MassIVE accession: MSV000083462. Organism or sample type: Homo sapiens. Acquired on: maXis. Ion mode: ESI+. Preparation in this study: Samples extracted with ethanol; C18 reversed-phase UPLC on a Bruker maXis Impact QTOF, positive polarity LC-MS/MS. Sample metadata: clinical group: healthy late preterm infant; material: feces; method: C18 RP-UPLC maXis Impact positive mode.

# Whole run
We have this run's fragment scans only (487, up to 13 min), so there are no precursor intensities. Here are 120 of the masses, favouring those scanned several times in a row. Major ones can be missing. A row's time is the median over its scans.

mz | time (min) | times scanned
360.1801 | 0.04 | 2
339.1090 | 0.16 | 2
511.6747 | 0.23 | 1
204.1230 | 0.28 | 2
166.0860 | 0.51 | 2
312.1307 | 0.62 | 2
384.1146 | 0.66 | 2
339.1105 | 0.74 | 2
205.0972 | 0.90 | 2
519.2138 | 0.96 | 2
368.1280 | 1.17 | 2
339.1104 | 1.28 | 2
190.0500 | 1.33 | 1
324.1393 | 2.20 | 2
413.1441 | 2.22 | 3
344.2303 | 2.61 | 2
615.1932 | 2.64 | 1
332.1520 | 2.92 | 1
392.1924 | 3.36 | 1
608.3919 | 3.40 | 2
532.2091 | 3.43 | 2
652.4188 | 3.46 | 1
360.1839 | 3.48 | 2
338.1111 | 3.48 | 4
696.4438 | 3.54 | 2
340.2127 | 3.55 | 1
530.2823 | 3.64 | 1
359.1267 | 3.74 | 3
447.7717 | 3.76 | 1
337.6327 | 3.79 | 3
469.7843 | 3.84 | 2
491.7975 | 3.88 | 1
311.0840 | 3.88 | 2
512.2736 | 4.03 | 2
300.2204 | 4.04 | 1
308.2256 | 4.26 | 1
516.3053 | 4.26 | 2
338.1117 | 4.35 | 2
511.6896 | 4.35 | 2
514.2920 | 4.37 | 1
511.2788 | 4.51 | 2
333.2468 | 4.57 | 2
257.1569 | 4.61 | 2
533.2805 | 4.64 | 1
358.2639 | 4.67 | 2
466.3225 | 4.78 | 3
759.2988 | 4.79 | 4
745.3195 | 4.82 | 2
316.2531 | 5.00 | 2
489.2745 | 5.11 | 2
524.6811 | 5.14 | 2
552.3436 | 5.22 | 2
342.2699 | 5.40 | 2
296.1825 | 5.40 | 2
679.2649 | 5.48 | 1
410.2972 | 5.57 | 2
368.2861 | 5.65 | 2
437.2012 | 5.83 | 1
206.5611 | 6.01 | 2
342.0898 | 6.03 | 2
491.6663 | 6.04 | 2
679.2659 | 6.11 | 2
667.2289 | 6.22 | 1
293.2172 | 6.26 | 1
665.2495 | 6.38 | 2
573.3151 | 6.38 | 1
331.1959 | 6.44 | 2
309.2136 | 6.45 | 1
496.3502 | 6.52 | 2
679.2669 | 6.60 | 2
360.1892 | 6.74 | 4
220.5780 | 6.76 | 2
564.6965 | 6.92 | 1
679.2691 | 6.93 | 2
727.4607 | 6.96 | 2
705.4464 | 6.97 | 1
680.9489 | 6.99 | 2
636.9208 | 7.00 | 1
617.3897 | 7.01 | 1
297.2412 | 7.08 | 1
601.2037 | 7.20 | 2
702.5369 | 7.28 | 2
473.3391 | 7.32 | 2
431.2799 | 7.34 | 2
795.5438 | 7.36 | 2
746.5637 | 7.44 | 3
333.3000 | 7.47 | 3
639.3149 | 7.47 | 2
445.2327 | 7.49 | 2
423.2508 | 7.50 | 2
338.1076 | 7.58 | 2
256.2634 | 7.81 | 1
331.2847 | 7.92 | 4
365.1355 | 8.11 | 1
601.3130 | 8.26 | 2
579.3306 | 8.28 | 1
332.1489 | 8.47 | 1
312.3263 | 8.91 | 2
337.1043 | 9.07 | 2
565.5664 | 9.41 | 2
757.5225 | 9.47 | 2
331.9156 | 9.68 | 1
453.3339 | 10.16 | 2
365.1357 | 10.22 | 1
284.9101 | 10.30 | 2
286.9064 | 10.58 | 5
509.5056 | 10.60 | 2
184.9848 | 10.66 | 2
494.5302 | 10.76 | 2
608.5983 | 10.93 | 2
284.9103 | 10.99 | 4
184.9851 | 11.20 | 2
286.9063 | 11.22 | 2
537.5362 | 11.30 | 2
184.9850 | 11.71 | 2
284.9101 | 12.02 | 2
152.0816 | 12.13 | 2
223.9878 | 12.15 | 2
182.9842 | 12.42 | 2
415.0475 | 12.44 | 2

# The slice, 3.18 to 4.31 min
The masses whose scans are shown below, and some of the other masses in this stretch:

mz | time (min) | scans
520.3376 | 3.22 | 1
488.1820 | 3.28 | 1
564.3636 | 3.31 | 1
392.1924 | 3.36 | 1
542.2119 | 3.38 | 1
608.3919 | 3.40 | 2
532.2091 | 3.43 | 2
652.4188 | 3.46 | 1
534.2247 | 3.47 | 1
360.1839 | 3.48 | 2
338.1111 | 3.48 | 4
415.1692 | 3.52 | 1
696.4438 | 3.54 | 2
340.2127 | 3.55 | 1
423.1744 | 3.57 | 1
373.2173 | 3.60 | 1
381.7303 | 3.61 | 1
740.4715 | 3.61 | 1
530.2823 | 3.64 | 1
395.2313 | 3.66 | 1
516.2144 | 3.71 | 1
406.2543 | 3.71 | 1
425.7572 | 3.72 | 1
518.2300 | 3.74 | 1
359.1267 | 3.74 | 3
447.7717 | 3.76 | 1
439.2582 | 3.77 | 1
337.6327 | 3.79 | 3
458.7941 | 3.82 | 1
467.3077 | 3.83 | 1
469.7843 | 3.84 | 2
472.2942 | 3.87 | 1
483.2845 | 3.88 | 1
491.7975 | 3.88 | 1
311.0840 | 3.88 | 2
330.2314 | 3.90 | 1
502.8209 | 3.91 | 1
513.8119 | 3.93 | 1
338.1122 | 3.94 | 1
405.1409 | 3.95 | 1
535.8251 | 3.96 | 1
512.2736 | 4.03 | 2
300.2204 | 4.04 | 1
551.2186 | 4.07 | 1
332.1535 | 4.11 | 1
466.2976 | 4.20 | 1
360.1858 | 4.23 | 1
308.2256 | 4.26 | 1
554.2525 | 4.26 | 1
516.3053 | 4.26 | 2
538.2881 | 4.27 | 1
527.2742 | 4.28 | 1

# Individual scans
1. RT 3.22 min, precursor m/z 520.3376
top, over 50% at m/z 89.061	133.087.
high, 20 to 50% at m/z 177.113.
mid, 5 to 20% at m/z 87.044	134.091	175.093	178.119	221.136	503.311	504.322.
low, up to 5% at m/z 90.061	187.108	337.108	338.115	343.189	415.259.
C22H46O12, seen as [M+NH4]+. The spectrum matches undecaethylene glycol, OCCOCCOCCOCCOCCOCCOCCOCCOCCOCCOCCO (MSI level 2). Belongs to Organooxygen compounds.
Assigned peaks:
503.311 C22H47O12+ loss of NH3
221.136 C10H21O5+ (*CCOCCOCCOCCOCCO)
177.113 C8H17O4+ (*CCOCCOCCOCCO)
133.087 C6H13O3+ (*CCOCCOCCO)
89.061 C4H9O2+ (*CCOCCO)
87.044 C4H7O2+

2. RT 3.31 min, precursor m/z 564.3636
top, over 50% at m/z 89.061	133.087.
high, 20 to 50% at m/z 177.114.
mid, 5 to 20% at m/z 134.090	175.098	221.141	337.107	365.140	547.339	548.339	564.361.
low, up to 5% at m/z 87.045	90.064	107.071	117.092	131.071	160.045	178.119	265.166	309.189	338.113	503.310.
Level 3: C24H50O13 | [M+NH4]+ | dodecaethylene glycol or isomer | O(CCO)CCOCCOCCOCCOCCOCCOCCOCCOCCOCCOCCO. Compound class: Organic oxygen compounds > Organooxygen compounds.
Assigned peaks:
564.361 precursor
547.339 C24H51O13+ loss of NH3
265.166 C12H25O6+
177.114 C8H17O4+
175.098 C8H15O4+
133.087 C6H13O3+
131.071 C6H11O3+
117.092 C6H13O2+
89.061 C4H9O2+
87.045 C4H7O2+

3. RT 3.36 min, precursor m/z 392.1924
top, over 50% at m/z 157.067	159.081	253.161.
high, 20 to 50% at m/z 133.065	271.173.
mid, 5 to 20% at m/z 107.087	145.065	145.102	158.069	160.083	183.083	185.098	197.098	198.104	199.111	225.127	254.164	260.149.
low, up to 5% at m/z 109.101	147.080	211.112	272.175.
Composition C21H30NO4S+; not identified further. Confidence 0.96. Likely class: Steroids and steroid derivatives.
Assigned peaks:
271.173 C15H27O2S+ loss of C6H3NO2
260.149 C16H22NS+ loss of C5H8O4
225.127 C16H17O+ loss of C5H13NO3S
211.112 C15H15O+ loss of C6H15NO3S
199.111 C14H15O+ loss of C7H15NO3S
185.098 C10H17OS+
183.083 C10H15OS+
159.081 C11H11O+
145.102 C11H13+
145.065 C10H9O+
133.065 C9H9O+
107.087 C8H11+

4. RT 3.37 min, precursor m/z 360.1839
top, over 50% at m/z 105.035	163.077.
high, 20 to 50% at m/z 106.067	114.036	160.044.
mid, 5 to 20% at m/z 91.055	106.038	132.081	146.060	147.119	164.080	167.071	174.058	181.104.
Composition C20H26NO5+; not identified further. Confidence 0.92. Likely class: Benzene and substituted derivatives.
Assigned peaks:
167.071 C9H11O3+ loss of C11H15NO2
163.077 C10H11O2+ loss of C10H15NO3
105.035 C7H5O+
91.055 C7H7+

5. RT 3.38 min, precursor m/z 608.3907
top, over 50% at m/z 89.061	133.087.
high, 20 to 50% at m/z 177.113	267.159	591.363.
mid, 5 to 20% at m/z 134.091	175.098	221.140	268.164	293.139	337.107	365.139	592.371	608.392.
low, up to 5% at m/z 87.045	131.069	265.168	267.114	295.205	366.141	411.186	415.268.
Formula C26H54O14, ion [M+NH4]+. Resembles HO-PEG13-OH (OCCOCCOCCOCCOCCOCCOCCOCCOCCOCCOCCOCCOCCO) but not peak for peak; possibly an isomer.
Assigned peaks:
608.392 precursor
221.140 C10H21O5+
177.113 C8H17O4+
133.087 C6H13O3+
89.061 C4H9O2+
87.045 C4H7O2+

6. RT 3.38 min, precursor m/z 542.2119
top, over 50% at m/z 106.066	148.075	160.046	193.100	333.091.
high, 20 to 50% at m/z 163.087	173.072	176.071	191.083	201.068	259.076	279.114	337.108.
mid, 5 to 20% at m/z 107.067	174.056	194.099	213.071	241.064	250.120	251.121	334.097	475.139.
Likely formula C26H31N5O6S ([M+H]+, ion C26H32N5O6S+). Confidence 0.71.
Assigned peaks:
475.139 C25H23N4O4S+
194.099 C11H16NS+
176.071 C10H10NO2+
174.056 C10H8NO2+
173.072 C10H9N2O+
163.087 C9H11N2O+
148.075 C9H10NO+
106.066 C7H8N+

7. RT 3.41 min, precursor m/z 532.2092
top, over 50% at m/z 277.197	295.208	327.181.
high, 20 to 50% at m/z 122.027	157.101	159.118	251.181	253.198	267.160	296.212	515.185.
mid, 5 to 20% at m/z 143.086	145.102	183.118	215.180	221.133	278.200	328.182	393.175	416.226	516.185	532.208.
Precursor loses NH3 to 515.185. Formula candidates: C26H34N3O7S+, score 0.41; C29H30N3O7+, score 0.33.

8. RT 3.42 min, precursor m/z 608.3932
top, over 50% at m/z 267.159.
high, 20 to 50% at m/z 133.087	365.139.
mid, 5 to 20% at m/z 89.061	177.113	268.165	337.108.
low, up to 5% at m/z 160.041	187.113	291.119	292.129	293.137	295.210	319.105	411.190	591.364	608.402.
Tentatively HO-PEG13-OH, OCCOCCOCCOCCOCCOCCOCCOCCOCCOCCOCCOCCOCCO (C26H54O14, [M+NH4]+). Confidence 0.69. Likely class: Organooxygen compounds.
Possible structures for C26H54O14 [M+NH4]+ (probability):
HO-PEG13-OH, OCCOCCOCCOCCOCCOCCOCCOCCOCCOCCOCCOCCOCCO (69%)
not listed (31%)
Assigned peaks:
591.364 C26H55O14+ loss of NH3
293.137 C16H21O5+
267.159 C15H23O4+
177.113 C8H17O4+
133.087 C6H13O3+
89.061 C4H9O2+

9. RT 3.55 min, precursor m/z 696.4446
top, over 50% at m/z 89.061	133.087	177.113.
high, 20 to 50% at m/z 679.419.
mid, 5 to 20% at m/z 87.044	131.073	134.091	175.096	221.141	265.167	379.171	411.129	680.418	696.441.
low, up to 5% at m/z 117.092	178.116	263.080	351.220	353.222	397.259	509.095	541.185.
Likely HO-PEG15-OH, OCCOCCOCCOCCOCCOCCOCCOCCOCCOCCOCCOCCOCCOCCOCCO (C30H62O16, [M+NH4]+). A better scan would help confirm this. Confidence 0.71.
Possible structures for C30H62O16 [M+NH4]+ (probability):
HO-PEG15-OH, OCCOCCOCCOCCOCCOCCOCCOCCOCCOCCOCCOCCOCCOCCOCCO (71%)
not listed (29%)
Assigned peaks:
696.441 precursor
679.419 C30H63O16+ loss of NH3
177.113 C8H17O4+ (*CCOCCOCCOCCO)
175.096 C8H15O4+
133.087 C6H13O3+ (*CCOCCOCCO)
89.061 C4H9O2+ (*CCOCCO)
87.044 C4H7O2+

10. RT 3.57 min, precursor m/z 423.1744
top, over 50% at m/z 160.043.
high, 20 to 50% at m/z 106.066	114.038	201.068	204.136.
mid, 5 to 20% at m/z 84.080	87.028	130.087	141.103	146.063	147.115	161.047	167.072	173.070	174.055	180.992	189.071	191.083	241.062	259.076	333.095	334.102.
By mass alone: 84.080 C5H10N+. Formula candidates: C24H27N2O3S+, score 0.14.

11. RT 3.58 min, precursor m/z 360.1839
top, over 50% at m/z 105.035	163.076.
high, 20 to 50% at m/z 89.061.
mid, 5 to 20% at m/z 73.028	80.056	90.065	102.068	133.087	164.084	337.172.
Tentatively Di(propylene glycol) dibenzoate, CC(COCC(C)OC(=O)c1ccccc1)OC(=O)c1ccccc1 (C20H22O5, [M+NH4]+). Confidence 0.60. Likely class: Benzene and substituted derivatives.
Possible structures for C20H22O5 [M+NH4]+ (probability):
Di(propylene glycol) dibenzoate, CC(COCC(C)OC(=O)c1ccccc1)OC(=O)c1ccccc1 (60%)
2-(2-benzoyloxypropoxy)propyl benzoate, CC(COC(=O)c1ccccc1)OCC(C)OC(=O)c1ccccc1 (14%)
2-(1-benzoyloxypropan-2-yloxy)propyl benzoate, CC(COC(=O)c1ccccc1)OC(C)COC(=O)c1ccccc1 (6%)
3-(3-benzoyloxypropoxy)propyl benzoate, O=C(OCCCOCCCOC(=O)c1ccccc1)c1ccccc1 (4%)
not listed (16%)
Assigned peaks:
163.076 C10H11O2+ loss of C10H15NO3
105.035 C7H5O+
73.028 C3H5O2+

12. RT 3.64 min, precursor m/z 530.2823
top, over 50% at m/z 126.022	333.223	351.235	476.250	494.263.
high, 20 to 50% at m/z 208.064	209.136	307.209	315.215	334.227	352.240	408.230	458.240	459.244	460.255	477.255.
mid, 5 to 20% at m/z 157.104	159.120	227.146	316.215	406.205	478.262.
Likely formula C26H43NO8S ([M+H]+, ion C26H44NO8S+). Confidence 0.93. Likely class: Steroids and steroid derivatives.
Possible structures for C26H43NO8S [M+H]+ (probability):
CC(CCC(=O)NCCS(=O)(=O)O)C1CCC2C3C(O)C(O)C4CC(=O)CCC4(C)C3CC(O)C12C (13%)
not listed (87%)
Assigned peaks:
494.263 C26H40NO6S+ loss of 2 H2O
476.250 C26H38NO5S+ loss of 3 H2O
458.240 C26H36NO4S+
316.215 C16H30NO5+
227.146 C13H23OS+
208.064 C7H14NO4S+
159.120 C9H19S+
157.104 C9H17S+
126.022 C2H8NO3S+

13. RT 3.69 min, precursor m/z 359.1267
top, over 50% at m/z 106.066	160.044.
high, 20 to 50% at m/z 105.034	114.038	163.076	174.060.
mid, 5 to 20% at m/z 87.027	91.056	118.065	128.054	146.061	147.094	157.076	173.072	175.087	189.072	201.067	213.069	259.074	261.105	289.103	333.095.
Precursor loses C6H10O4 to 213.069. Formula candidates: C15H23N2O6S+, score 0.09.

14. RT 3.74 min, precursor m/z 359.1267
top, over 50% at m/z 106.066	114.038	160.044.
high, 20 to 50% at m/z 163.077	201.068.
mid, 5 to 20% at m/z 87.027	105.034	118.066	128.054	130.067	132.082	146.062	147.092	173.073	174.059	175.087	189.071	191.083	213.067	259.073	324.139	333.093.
Precursor loses C6H10O4 to 213.067. Formula candidates: C15H23N2O6S+, score 0.10.

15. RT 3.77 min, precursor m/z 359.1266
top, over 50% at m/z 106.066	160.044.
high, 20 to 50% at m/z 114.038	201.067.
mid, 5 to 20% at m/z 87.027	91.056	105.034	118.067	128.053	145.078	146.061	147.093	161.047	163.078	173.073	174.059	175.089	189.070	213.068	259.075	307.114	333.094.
Formula candidates: C15H23N2O6S+, score 0.09.

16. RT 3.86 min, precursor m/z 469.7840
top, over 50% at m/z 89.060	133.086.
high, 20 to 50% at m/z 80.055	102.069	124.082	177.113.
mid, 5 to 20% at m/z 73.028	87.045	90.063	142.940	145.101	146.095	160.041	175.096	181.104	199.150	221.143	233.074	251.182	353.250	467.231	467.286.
By mass alone: 89.060 C4H9O2+, 87.045 C4H7O2+, 73.028 C3H5O2+.

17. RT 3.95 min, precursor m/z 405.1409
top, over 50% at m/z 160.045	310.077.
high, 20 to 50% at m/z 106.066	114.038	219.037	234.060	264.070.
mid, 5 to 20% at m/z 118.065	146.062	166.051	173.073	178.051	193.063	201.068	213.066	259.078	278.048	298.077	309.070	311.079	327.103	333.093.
Formula candidates: C21H20F3N2O3+, score 0.09.

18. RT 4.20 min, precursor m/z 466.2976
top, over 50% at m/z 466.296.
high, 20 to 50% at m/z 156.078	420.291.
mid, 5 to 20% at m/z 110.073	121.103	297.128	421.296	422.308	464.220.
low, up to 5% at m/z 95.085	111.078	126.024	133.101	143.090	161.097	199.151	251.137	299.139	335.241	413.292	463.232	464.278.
Precursor loses CO2 to 422.308, CH2O2 to 420.291. By mass alone: 121.103 C9H13+.

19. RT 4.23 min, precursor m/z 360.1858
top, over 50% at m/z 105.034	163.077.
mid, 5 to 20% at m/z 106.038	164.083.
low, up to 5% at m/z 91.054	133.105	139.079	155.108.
Tentatively Di(propylene glycol) dibenzoate, CC(COCC(C)OC(=O)c1ccccc1)OC(=O)c1ccccc1 (C20H22O5, [M+NH4]+). Confidence 0.63. Likely class: Benzene and substituted derivatives.
Possible structures for C20H22O5 [M+NH4]+ (probability):
Di(propylene glycol) dibenzoate, CC(COCC(C)OC(=O)c1ccccc1)OC(=O)c1ccccc1 (63%)
2-(2-benzoyloxypropoxy)propyl benzoate, CC(COC(=O)c1ccccc1)OCC(C)OC(=O)c1ccccc1 (14%)
2-(1-benzoyloxypropan-2-yloxy)propyl benzoate, CC(COC(=O)c1ccccc1)OC(C)COC(=O)c1ccccc1 (6%)
3-(3-benzoyloxypropoxy)propyl benzoate, O=C(OCCCOCCCOC(=O)c1ccccc1)c1ccccc1 (4%)
not listed (13%)
Assigned peaks:
163.077 C10H11O2+ loss of C10H15NO3
155.108 C9H15O2+
105.034 C7H5O+
91.054 C7H7+

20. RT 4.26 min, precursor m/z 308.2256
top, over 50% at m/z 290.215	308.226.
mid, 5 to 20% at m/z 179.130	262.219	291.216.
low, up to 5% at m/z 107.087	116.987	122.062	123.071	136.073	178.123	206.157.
Composition C18H30NO3+; not identified further. A better scan would help confirm this.

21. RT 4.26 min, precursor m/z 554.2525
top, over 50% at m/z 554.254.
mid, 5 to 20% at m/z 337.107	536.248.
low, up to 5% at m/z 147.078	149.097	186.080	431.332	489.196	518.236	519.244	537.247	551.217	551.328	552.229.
Best ion formula, uncertain: C26H45KNO7S+. This ion alone may not settle the call. Confidence 0.52.
Assigned peaks:
554.254 precursor
536.248 C26H43KNO6S+ loss of H2O
518.236 C26H41KNO5S+ loss of 2 H2O
149.097 C10H13O+

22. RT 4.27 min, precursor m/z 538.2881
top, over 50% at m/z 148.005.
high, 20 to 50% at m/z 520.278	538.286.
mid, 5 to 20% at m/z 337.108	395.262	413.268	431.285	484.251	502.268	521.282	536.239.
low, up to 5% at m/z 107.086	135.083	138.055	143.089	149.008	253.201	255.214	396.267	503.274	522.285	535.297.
Likely formula C26H45NO7S ([M+Na]+, ion C26H45NNaO7S+). Confidence 0.88. Likely class: Steroids and steroid derivatives. A better scan would help confirm this.
Possible structures for C26H45NO7S [M+Na]+ (probability):
taurohyocholic acid, CC(CCC(=O)NCCS(=O)(=O)O)C1CCC2C3C(O)C(O)C4CC(O)CCC4(C)C3CCC12C (28%)
CC(CCC(=O)NCCS(=O)(=O)O)C1CCC2C3C(O)CC4CC(O)CCC4(C)C3C(O)CC12C (3%)
CC(CCC(=O)NCCS(=O)(=O)O)C1CCC2C3CC(O)C4CC(O)CCC4(C)C3CC(O)C12C (3%)
not listed (66%)
Assigned peaks:
538.286 precursor
337.108 C15H22NaO5S+
138.055 C7H8NO2+

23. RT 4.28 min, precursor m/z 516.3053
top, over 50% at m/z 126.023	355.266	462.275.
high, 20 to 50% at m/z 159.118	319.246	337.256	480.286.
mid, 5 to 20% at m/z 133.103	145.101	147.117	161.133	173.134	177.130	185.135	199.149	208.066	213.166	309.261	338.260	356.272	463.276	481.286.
Elutes with scan 22, and together they fit one molecule, C26H45NO7S, as [M+Na]+ there and [M+H]+ here. Likely taurohyocholic acid, CC(CCC(=O)NCCS(=O)(=O)O)C1CCC2C3C(O)C(O)C4CC(O)CCC4(C)C3CCC12C (C26H45NO7S, [M+H]+). Confidence 0.73. Likely class: Steroids and steroid derivatives.
Possible structures for C26H45NO7S [M+H]+ (probability):
taurohyocholic acid, CC(CCC(=O)NCCS(=O)(=O)O)C1CCC2C3C(O)C(O)C4CC(O)CCC4(C)C3CCC12C (73%)
not listed (27%)
Assigned peaks:
208.066 C7H14NO4S+ (*C(C)CCC(=O)NCCS(=O)(=O)O)
199.149 C15H19+
177.130 C9H21OS+
161.133 C12H17+
147.117 C11H15+
145.101 C11H13+
126.023 C2H8NO3S+

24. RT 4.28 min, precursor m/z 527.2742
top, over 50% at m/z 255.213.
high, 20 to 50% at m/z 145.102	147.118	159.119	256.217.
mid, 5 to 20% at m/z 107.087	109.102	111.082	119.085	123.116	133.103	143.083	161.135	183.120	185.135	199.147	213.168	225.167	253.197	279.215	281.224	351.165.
By mass alone: 109.102 C8H13+, 107.087 C8H11+.

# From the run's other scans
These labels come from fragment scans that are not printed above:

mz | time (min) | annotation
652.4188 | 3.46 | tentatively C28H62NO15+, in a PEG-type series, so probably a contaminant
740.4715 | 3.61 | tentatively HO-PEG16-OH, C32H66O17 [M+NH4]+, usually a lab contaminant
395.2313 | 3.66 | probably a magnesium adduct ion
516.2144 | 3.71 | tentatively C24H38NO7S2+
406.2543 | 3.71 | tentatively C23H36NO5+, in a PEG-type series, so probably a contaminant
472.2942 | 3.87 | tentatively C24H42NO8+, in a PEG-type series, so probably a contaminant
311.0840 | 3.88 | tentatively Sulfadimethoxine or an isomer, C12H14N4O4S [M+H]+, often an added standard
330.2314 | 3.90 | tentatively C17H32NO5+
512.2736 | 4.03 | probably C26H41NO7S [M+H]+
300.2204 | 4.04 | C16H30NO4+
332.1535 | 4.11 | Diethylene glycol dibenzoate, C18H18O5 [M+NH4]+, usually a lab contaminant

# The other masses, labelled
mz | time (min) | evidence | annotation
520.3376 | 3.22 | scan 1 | putatively undecaethylene glycol, C22H46O12 [M+NH4]+, usually a lab contaminant
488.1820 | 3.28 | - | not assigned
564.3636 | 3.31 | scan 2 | tentatively dodecaethylene glycol or an isomer, C24H50O13 [M+NH4]+, usually a lab contaminant
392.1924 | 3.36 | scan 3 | C21H30NO4S+
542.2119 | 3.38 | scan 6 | probably C26H31N5O6S [M+H]+
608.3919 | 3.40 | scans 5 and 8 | tentatively HO-PEG13-OH or an isomer, C26H54O14 [M+NH4]+, usually a lab contaminant
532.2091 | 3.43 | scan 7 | not assigned
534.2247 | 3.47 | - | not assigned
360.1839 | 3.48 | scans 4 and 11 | tentatively Di(propylene glycol) dibenzoate, C20H22O5 [M+NH4]+, usually a lab contaminant
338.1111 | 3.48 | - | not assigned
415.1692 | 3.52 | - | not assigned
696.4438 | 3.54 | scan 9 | likely HO-PEG15-OH, C30H62O16 [M+NH4]+, usually a lab contaminant
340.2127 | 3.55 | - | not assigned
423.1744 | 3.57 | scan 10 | not assigned
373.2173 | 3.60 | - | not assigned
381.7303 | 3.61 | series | probably an ethoxylated polymer, in a series 44.026 Da apart in neutral mass
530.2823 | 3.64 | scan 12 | probably C26H43NO8S [M+H]+
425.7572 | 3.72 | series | probably an ethoxylated polymer, in a series 44.026 Da apart in neutral mass
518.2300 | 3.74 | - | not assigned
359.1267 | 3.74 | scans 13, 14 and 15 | not assigned
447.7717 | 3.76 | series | probably an ethoxylated polymer, in a series 44.026 Da apart in neutral mass
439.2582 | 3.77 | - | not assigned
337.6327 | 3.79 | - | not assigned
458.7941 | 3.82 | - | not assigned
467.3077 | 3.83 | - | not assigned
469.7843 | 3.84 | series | probably an ethoxylated polymer, in a series 44.026 Da apart in neutral mass
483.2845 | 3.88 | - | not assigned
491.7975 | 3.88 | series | probably an ethoxylated polymer, in a series 44.026 Da apart in neutral mass
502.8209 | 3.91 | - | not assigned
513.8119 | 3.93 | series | probably an ethoxylated polymer, in a series 44.026 Da apart in neutral mass
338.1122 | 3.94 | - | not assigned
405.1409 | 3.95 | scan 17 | not assigned
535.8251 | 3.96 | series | probably an ethoxylated polymer, in a series 44.026 Da apart in neutral mass
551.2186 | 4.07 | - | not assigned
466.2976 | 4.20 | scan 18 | not assigned
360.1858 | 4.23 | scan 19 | tentatively Di(propylene glycol) dibenzoate, C20H22O5 [M+NH4]+, usually a lab contaminant
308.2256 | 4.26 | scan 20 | probably C18H30NO3+
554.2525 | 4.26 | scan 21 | tentatively C26H45KNO7S+
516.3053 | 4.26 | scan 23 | likely taurohyocholic acid, C26H45NO7S [M+H]+
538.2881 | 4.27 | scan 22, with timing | probably [M+Na]+ of the molecule that gives 516.3053 (likely taurohyocholic acid)
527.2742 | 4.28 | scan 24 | not assigned

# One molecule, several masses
- At 4.26 min, 2 masses probably come from one molecule, likely taurohyocholic acid (C26H45NO7S): 516.3053 [M+H]+ and 538.2881 [M+Na]+.